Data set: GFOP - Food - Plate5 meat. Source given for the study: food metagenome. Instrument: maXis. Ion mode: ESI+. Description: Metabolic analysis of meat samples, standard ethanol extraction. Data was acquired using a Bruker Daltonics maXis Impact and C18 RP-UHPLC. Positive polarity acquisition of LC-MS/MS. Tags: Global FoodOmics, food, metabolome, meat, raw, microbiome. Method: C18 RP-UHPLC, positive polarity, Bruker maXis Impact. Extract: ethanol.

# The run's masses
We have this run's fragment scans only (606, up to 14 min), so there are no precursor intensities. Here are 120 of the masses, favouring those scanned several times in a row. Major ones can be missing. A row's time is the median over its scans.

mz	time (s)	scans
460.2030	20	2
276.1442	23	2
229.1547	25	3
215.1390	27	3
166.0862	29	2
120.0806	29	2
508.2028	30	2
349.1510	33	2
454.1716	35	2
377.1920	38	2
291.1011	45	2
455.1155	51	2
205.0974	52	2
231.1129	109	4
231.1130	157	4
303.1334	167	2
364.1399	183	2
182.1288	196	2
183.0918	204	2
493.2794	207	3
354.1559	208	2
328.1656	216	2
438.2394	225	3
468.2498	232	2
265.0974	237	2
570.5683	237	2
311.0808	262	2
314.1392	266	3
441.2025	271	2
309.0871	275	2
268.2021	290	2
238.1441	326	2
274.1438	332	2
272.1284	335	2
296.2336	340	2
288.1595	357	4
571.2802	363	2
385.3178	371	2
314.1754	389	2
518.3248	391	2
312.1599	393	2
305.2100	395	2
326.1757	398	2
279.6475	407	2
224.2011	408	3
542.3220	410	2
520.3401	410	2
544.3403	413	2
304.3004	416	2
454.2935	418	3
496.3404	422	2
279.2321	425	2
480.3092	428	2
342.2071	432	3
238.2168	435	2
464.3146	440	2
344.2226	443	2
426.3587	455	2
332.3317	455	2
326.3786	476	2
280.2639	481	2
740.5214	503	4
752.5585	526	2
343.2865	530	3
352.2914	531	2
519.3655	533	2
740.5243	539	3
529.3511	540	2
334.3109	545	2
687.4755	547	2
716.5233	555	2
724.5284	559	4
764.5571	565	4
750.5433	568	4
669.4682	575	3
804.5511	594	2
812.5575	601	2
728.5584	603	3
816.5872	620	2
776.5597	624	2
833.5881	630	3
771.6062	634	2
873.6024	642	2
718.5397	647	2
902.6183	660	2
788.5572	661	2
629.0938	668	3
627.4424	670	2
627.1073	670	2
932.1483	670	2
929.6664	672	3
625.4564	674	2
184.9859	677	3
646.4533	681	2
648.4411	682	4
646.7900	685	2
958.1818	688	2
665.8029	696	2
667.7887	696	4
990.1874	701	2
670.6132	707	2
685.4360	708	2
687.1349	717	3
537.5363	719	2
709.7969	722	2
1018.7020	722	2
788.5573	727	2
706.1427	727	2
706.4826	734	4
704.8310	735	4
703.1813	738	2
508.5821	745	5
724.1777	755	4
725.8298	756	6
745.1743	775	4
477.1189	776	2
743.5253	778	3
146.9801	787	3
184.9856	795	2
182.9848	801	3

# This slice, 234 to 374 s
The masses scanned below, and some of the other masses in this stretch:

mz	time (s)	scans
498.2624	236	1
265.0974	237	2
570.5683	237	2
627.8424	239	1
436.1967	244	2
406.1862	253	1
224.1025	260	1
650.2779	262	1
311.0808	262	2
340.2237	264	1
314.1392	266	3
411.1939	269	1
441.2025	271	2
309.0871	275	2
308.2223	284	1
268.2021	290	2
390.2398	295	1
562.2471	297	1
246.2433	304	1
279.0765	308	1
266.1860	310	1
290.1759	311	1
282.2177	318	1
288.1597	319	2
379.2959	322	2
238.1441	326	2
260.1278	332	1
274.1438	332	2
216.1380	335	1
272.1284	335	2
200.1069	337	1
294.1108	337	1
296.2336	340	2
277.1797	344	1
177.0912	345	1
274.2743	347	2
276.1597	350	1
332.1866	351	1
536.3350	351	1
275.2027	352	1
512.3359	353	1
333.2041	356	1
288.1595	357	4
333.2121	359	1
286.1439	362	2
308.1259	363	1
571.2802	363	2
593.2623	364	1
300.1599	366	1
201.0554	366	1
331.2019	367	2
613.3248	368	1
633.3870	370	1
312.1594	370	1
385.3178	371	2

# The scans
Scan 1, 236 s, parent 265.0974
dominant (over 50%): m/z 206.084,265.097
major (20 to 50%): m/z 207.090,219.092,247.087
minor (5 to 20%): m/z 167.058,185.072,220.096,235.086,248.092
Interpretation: [M+H]+ of C16H12N2O2, probably Perlolyrine, OCc1ccc(-c2nccc3c2[nH]c2ccccc23)o1. (p = 0.74).
Fragment ions:
- 265.097 C16H13N2O2+ precursor
- 247.087 C16H11N2O+ (H2O lost)
- 235.086 C15H11N2O+ (CH2O lost)
- 219.092 C15H11N2+ (CH2O2 lost)
- 206.084 C14H10N2+•
- 185.072 C11H9N2O+ (C5H4O lost)
Ranked candidates for C16H12N2O2 [M+H]+:
- Perlolyrine, OCc1ccc(-c2nccc3c2[nH]c2ccccc23)o1 0.74
- something else 0.26

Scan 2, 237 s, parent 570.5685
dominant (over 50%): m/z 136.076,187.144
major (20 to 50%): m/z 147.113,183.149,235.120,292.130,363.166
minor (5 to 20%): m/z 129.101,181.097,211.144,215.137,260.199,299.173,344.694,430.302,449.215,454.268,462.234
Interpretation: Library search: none. No formula scored well. Small ions: 147.113 C6H15N2O2+, 136.076 C8H10NO+. Commonly read as 136.076 (tyrosine immonium), though other structures fit.

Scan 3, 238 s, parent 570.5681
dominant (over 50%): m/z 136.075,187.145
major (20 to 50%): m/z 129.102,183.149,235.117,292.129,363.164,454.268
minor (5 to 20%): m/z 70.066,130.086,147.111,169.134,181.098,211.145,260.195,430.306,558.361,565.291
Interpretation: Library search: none. No formula scored well. Small ions: 136.075 C8H10NO+, 129.102 C6H13N2O+. Commonly read as 136.075 (tyrosine immonium), though other structures fit.

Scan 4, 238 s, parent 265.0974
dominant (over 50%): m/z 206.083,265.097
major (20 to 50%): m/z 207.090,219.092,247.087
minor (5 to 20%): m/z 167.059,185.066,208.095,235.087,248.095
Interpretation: [M+H]+ of C16H12N2O2, probably Perlolyrine, OCc1ccc(-c2nccc3c2[nH]c2ccccc23)o1. (p = 0.74).
Fragment ions:
- 265.097 C16H13N2O2+ precursor
- 247.087 C16H11N2O+ (H2O lost)
- 235.087 C15H11N2O+ (CH2O lost)
- 219.092 C15H11N2+ (CH2O2 lost)
- 206.083 C14H10N2+•
Ranked candidates for C16H12N2O2 [M+H]+:
- Perlolyrine, OCc1ccc(-c2nccc3c2[nH]c2ccccc23)o1 0.74
- something else 0.26

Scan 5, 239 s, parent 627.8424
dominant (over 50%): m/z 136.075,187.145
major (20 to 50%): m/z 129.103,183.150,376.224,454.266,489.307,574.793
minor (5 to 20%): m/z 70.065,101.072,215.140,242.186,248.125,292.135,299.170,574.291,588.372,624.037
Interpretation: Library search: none. No formula scored well. Small ions: 136.075 C8H10NO+, 70.065 C4H8N+. Commonly read as 136.075 (tyrosine immonium), though other structures fit.

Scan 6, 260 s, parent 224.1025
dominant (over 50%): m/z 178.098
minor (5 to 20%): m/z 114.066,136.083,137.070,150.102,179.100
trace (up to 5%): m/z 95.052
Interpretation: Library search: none. Candidate ion formulas, none certain: C10H14N3O3+ 0.65. The first would be C10H13N3O3 as [M+H]+. If C10H14N3O3+: peaks explained: 178.098 C9H12N3O+, 150.102 C8H12N3+, 114.066 C4H8N3O+. Mass differences fit CH2O2 to 178.098, C2H2O3 to 150.102.

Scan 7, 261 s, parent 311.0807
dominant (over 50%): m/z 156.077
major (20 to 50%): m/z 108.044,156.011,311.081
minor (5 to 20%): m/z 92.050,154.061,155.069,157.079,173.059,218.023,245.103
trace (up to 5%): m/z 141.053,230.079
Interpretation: [M+H]+ of C12H14N4O4S, probably Sulfadimethoxine, COc1cc(NS(=O)(=O)c2ccc(N)cc2)nc(OC)n1. (p = 0.79).
Fragment ions:
- 311.081 C12H15N4O4S+ precursor
- 245.103 C12H13N4O2+ (H2O2S lost)
- 218.023 C6H8N3O4S+ (piece *S(=O)(=O)Nc1cc(OC)nc(OC)n1)
- 156.077 C6H10N3O2+ (piece *Nc1cc(OC)nc(OC)n1)
- 156.011 C6H6NO2S+ (piece *S(=O)(=O)c1ccc(N)cc1)
- 154.061 C6H8N3O2+ (piece *Nc1cc(OC)nc(OC)n1)
- 108.044 C6H6NO+
- 92.050 C6H6N+ (piece *c1ccc(N)cc1)
Ranked candidates for C12H14N4O4S [M+H]+:
- Sulfadimethoxine, COc1cc(NS(=O)(=O)c2ccc(N)cc2)nc(OC)n1 0.79
- sulphamoprine, COc1cc(OC)nc(NS(=O)(=O)c2ccc(N)cc2)n1 0.09
- Sulfadoxine, COc1ncnc(NS(=O)(=O)c2ccc(N)cc2)c1OC 0.05
- something else 0.07

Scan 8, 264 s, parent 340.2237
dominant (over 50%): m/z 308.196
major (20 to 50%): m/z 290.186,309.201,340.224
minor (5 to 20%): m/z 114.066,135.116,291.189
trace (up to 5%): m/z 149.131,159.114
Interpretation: Best ion formula, uncertain: C17H30N3O4+. (p = 0.50).
Fragment ions:
- 340.224 C17H30N3O4+ precursor
- 308.196 C16H26N3O3+ (CH4O lost)
- 290.186 C16H24N3O2+
- 135.116 C10H15+
- 114.066 C4H8N3O+

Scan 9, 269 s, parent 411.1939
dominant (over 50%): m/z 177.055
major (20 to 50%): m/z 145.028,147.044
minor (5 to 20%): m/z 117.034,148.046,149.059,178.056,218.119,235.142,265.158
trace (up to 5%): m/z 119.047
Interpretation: [M+H]+ of C23H26N2O5, probably COc1cc(C=CC(=O)NCCCCNC(=O)C=Cc2ccc(O)cc2)ccc1O. (p = 0.73). Likely class: Cinnamic acids and derivatives.
Fragment ions:
- 265.158 C19H21O+ (C4H6N2O4 lost)
- 177.055 C10H9O3+ feruloyl acylium
- 149.059 C9H9O2+
- 147.044 C9H7O2+ coumaroyl acylium
- 145.028 C9H5O2+
- 117.034 C8H5O+
Ranked candidates for C23H26N2O5 [M+H]+:
- COc1cc(C=CC(=O)NCCCCNC(=O)C=Cc2ccc(O)cc2)ccc1O 0.73
- Coumaroyl feruloylputrescine, COc1cc(C=CC(=O)N(CCCCN)C(=O)C=Cc2ccc(O)cc2)ccc1O 0.04
- something else 0.23

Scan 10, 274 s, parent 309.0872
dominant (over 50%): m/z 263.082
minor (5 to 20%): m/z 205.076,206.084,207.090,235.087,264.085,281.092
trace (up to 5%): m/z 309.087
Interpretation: [M+H]+ of C17H12N2O4, probably Flazin, O=C(O)c1cc2c([nH]c3ccccc32)c(-c2ccc(CO)o2)n1. (p = 0.81).
Fragment ions:
- 309.087 C17H13N2O4+ precursor
- 281.092 C16H13N2O3+ (CO lost)
- 263.082 C16H11N2O2+ (CH2O2 lost)
- 235.087 C15H11N2O+ (C2H2O3 lost)
- 206.084 C14H10N2+•
- 205.076 C14H9N2+ (C3H4O4 lost)
Ranked candidates for C17H12N2O4 [M+H]+:
- Flazin, O=C(O)c1cc2c([nH]c3ccccc32)c(-c2ccc(CO)o2)n1 0.81
- something else 0.19

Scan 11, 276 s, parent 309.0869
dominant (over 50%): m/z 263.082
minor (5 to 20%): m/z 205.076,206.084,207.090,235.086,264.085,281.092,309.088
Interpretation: [M+H]+ of C17H12N2O4, probably Flazin, O=C(O)c1cc2c([nH]c3ccccc32)c(-c2ccc(CO)o2)n1. (p = 0.81).
Fragment ions:
- 309.088 C17H13N2O4+ precursor
- 281.092 C16H13N2O3+ (CO lost)
- 263.082 C16H11N2O2+ (CH2O2 lost)
- 235.086 C15H11N2O+ (C2H2O3 lost)
- 206.084 C14H10N2+•
- 205.076 C14H9N2+ (C3H4O4 lost)
Ranked candidates for C17H12N2O4 [M+H]+:
- Flazin, O=C(O)c1cc2c([nH]c3ccccc32)c(-c2ccc(CO)o2)n1 0.81
- something else 0.19

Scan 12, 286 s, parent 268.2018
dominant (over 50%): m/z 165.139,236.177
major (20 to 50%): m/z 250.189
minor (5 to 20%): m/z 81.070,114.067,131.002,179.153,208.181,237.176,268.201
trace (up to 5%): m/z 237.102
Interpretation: Likely formula C14H25N3O2 ([M+H]+, ion C14H26N3O2+). (p = 0.81).
Fragment ions:
- 268.201 C14H26N3O2+ precursor
- 236.177 C13H22N3O+ (CH4O lost)
- 208.181 C12H22N3+ (C2H4O2 lost)
- 165.139 C10H17N2+ (C4H9NO2 lost)
- 81.070 C6H9+ (C8H17N3O2 lost)

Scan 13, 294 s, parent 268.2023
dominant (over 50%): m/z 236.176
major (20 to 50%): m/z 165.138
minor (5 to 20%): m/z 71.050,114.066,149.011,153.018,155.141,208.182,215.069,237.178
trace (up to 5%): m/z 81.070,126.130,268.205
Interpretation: Likely formula C14H25N3O2 ([M+H]+, ion C14H26N3O2+). (p = 0.81).
Fragment ions:
- 268.205 C14H26N3O2+ precursor
- 236.176 C13H22N3O+ (CH4O lost)
- 165.138 C10H17N2+ (C4H9NO2 lost)
- 114.066 C4H8N3O+ (C10H18O lost)
- 81.070 C6H9+ (C8H17N3O2 lost)
- 71.050 C4H7O+ (C10H19N3O lost)

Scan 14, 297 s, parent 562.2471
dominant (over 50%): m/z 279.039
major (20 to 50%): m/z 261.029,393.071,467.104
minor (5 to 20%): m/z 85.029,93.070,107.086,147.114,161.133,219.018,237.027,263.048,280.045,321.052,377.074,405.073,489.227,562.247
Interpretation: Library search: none. No formula scored well. Small ions: 93.070 C7H9+, 85.029 C4H5O2+.

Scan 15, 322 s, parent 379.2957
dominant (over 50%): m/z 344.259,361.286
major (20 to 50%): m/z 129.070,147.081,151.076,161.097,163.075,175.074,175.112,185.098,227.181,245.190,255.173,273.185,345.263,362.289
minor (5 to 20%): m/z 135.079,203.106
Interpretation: Best ion formula, uncertain: C22H39N2O3+. (p = 0.54).
Fragment ions:
- 361.286 C22H37N2O2+ (H2O lost)
- 344.259 C22H34NO2+ (H2O + NH3 lost)
- 245.190 C17H25O+ (C5H14N2O2 lost)
- 203.106 C13H15O2+
- 175.112 C12H15O+
- 163.075 C10H11O2+
- 161.097 C11H13O+
- 147.081 C10H11O+
- 129.070 C10H9+

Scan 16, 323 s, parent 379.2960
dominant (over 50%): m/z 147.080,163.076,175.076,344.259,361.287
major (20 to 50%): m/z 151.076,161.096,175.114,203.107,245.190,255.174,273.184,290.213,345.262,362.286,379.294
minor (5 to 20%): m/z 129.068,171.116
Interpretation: Best ion formula, uncertain: C22H39N2O3+. (p = 0.54).
Fragment ions:
- 379.294 C22H39N2O3+ precursor
- 344.259 C22H34NO2+ (H2O + NH3 lost)
- 245.190 C17H25O+ (C5H14N2O2 lost)
- 203.107 C13H15O2+
- 175.076 C11H11O2+
- 163.076 C10H11O2+
- 161.096 C11H13O+
- 151.076 C9H11O2+
- 147.080 C10H11O+

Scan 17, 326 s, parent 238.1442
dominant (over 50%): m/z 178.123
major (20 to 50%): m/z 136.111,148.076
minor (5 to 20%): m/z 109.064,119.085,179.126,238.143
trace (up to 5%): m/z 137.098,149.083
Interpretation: Likely formula C13H19NO3 ([M+H]+, ion C13H20NO3+). (p = 0.85).
Fragment ions:
- 238.143 C13H20NO3+ precursor
- 178.123 C11H16NO+ (C2H4O2 lost)
- 148.076 C9H10NO+ (C4H10O2 lost)
- 136.111 C9H14N+ (C4H6O3 lost)
- 119.085 C9H11+ (C4H9NO3 lost)
- 109.064 C7H9O+ (C6H11NO2 lost)

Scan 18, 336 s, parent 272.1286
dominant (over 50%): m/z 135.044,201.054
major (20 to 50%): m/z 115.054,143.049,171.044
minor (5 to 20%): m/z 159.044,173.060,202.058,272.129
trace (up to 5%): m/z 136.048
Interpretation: Piperyline, C16H17NO3, [M+H]+, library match (level 2). SMILES O=C(C=CC=Cc1ccc2c(c1)OCO2)N1CCCC1.
Fragment ions:
- 272.129 C16H18NO3+ precursor
- 201.054 C12H9O3+ (piece *C(=O)C=CC=Cc1ccc2c(c1)OCO2)
- 173.060 C11H9O2+ (piece *C=CC=Cc1ccc2c(c1)OCO2)
- 171.044 C11H7O2+ (C5H11NO lost)
- 159.044 C10H7O2+ (C6H11NO lost)
- 143.049 C10H7O+ (C6H11NO2 lost)
- 135.044 C8H7O2+ (C8H11NO lost)
- 115.054 C9H7+ (C7H11NO3 lost)

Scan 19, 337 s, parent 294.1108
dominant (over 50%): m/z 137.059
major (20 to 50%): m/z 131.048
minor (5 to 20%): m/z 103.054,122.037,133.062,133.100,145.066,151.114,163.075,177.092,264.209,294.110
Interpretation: Appears at about the same time as scan 18, and the two masses fit one molecule, C16H17NO3, as [M+H]+ there and [M+Na]+ here. [M+Na]+ of C16H17NO3, probably Piperyline, O=C(C=CC=Cc1ccc2c(c1)OCO2)N1CCCC1. This ion alone may not settle the call. (p = 0.85).
Fragment ions:
- 294.110 C16H17NNaO3+ precursor
- 163.075 C10H11O2+ (C6H6NNaO lost)
- 137.059 C8H9O2+ (C8H8NNaO lost)
- 133.062 C7H10NaO+ (C9H7NO2 lost)
- 131.048 C7H8NaO+ (C9H9NO2 lost)
- 103.054 C8H7+ (C8H10NNaO3 lost)

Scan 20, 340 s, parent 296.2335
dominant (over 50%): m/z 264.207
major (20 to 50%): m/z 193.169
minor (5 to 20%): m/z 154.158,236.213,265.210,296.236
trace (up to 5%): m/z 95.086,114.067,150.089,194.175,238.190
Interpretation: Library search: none. Candidate ion formulas, none certain: C16H30N3O2+ 0.76. The first would be C16H29N3O2 as [M+H]+. If C16H30N3O2+: assigned ions: 264.207 C15H26N3O+, 238.190 C13H24N3O+, 193.169 C12H21N2+, 154.158 C10H20N+, 114.067 C4H8N3O+, 95.086 C7H11+. Mass differences fit CH4O to 264.207.

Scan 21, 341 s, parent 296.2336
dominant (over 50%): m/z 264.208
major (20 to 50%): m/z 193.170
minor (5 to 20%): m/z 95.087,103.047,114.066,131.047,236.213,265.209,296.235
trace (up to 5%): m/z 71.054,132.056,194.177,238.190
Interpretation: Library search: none. Candidate ion formulas, none certain: C16H30N3O2+ 0.36. Mass differences fit CH4O to 264.208. Small ions: 114.066 C4H8N3O+.

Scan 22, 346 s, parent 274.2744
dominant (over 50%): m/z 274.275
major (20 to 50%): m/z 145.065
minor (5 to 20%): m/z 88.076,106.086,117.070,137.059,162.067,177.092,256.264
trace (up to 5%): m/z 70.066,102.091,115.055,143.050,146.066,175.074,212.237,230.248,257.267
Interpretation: Composition C16H36NO2+; not identified further.

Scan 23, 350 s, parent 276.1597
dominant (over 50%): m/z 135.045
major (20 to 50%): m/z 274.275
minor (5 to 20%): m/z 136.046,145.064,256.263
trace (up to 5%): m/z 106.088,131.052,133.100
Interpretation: Best ion formula, uncertain: C16H22NO3+. (p = 0.70).
Fragment ions:
- 145.064 C10H9O+ (C6H13NO2 lost)
- 135.045 C8H7O2+ (C8H15NO lost)
- 133.100 C10H13+ (C6H9NO3 lost)

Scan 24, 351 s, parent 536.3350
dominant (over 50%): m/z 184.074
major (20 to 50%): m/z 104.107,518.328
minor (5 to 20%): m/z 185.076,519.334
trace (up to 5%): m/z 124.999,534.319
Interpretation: Likely formula C26H50NO8P ([M+H]+, ion C26H51NO8P+). (p = 0.80).
Fragment ions:
- 184.074 C5H15NO4P+
- 124.999 C2H6O4P+
- 104.107 C5H14NO+

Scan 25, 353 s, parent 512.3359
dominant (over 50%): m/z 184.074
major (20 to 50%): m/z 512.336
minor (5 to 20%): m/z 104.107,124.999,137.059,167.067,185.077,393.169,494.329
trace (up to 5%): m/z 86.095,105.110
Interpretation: A weak lead: LPC 16:0;O, C24H50NO8P, [M+H]+. The call may need more than this one scan. (p = 0.51).
Fragment ions:
- 512.336 C24H51NO8P+ precursor
- 184.074 C5H15NO4P+
- 137.059 C8H9O2+
- 124.999 C2H6O4P+
- 104.107 C5H14NO+

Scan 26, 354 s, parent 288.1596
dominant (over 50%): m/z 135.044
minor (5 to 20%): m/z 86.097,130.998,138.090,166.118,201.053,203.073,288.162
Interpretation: [M+H]+ of C17H21NO3, probably Piperanine, O=C(C=CCCc1ccc2c(c1)OCO2)N1CCCCC1. (p = 0.81).
Fragment ions:
- 288.162 C17H22NO3+ precursor
- 138.090 C8H12NO+ (piece *C=CC(=O)N1CCCCC1)
- 135.044 C8H7O2+ methylenedioxybenzyl or methoxybenzoyl
- 86.097 C5H12N+ (piece *N1CCCCC1)
Ranked candidates for C17H21NO3 [M+H]+:
- Piperanine, O=C(C=CCCc1ccc2c(c1)OCO2)N1CCCCC1 0.81
- something else 0.19

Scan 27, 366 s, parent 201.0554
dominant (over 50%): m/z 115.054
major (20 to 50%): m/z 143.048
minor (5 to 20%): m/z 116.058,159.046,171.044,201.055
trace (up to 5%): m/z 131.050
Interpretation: Best ion formula, uncertain: C12H9O3+. The call may need more than this one scan. (p = 0.63).
Fragment ions:
- 201.055 C12H9O3+ precursor
- 171.044 C11H7O2+ (CH2O lost)
- 115.054 C9H7+ (C3H2O3 lost)

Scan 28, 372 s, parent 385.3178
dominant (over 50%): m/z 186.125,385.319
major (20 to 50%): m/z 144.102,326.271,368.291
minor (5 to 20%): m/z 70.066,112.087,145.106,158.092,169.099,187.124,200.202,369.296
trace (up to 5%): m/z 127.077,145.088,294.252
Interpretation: Likely Ethyl lauroyl arginate, CCCCCCCCCCCC(=O)NC(CCCN=C(N)N)C(=O)OCC or a close isomer (C20H40N4O3, [M+H]+). (p = 0.79). Likely class: Carboxylic acids and derivatives.
Fragment ions:
- 385.319 C20H41N4O3+ precursor
- 368.291 C20H38N3O3+ (NH3 lost)
- 187.124 C12H15N2+
- 158.092 C6H12N3O2+
- 144.102 C7H14NO2+
- 112.087 C5H10N3+
- 70.066 C4H8N+

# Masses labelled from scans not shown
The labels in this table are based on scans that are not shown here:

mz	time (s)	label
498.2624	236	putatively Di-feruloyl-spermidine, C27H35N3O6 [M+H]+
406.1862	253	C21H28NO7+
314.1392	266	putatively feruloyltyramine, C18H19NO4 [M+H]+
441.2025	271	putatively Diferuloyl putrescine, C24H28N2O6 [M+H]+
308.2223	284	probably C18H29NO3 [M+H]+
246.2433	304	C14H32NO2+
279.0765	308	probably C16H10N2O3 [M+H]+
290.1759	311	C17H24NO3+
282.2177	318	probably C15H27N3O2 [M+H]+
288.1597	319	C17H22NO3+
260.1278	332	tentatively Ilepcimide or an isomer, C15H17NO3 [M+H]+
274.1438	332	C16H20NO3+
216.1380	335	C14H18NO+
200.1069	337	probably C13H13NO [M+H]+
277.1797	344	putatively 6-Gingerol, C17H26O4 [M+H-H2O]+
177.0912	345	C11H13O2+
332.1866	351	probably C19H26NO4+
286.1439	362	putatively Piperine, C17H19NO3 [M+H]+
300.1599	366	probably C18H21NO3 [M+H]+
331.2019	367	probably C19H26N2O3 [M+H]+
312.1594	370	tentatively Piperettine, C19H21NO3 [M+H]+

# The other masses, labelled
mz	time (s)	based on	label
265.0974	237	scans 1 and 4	likely Perlolyrine, C16H12N2O2 [M+H]+
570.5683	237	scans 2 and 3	unassigned
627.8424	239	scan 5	unassigned
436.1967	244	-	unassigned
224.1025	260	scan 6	unassigned
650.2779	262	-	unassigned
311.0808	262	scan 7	likely Sulfadimethoxine, C12H14N4O4S [M+H]+, often an added standard
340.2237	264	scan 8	tentatively C17H30N3O4+
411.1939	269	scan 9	likely COc1cc(C=CC(=O)NCCCCNC(=O)C=Cc2ccc(O)cc2)ccc1O, C23H26N2O5 [M+H]+
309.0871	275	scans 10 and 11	likely Flazin, C17H12N2O4 [M+H]+
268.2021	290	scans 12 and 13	probably C14H25N3O2 [M+H]+
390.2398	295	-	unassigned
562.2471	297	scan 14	unassigned
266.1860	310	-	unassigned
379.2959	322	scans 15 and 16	tentatively C22H39N2O3+
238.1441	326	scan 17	probably C13H19NO3 [M+H]+
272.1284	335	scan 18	putatively Piperyline, C16H17NO3 [M+H]+
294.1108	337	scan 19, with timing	probably [M+Na]+ of the molecule that gives 272.1284 (putatively Piperyline)
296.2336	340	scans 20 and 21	unassigned
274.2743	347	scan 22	probably C16H36NO2+
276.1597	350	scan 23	tentatively C16H22NO3+
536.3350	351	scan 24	probably C26H50NO8P [M+H]+
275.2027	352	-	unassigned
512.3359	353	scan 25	tentatively LPC 16:0;O, C24H50NO8P [M+H]+
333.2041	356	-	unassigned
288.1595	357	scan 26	likely Piperanine, C17H21NO3 [M+H]+
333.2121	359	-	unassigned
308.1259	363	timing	probably [M+Na]+ of the molecule that gives 286.1439 (putatively Piperine)
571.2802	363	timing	probably [2M+H]+ of the molecule that gives 286.1439 (putatively Piperine)
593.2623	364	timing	probably [2M+Na]+ of the molecule that gives 286.1439 (putatively Piperine)
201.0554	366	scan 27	tentatively C12H9O3+
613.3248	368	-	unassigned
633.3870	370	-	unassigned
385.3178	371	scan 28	likely Ethyl lauroyl arginate or an isomer, C20H40N4O3 [M+H]+

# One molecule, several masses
- At 335 s, 2 masses probably come from one molecule, putatively Piperyline (C16H17NO3): 272.1284 [M+H]+ and 294.1108 [M+Na]+.
- At 362 s, 4 masses probably come from one molecule, putatively Piperine (C17H19NO3): 286.1439 [M+H]+, 308.1259 [M+Na]+, 571.2802 [2M+H]+ and 593.2623 [2M+Na]+.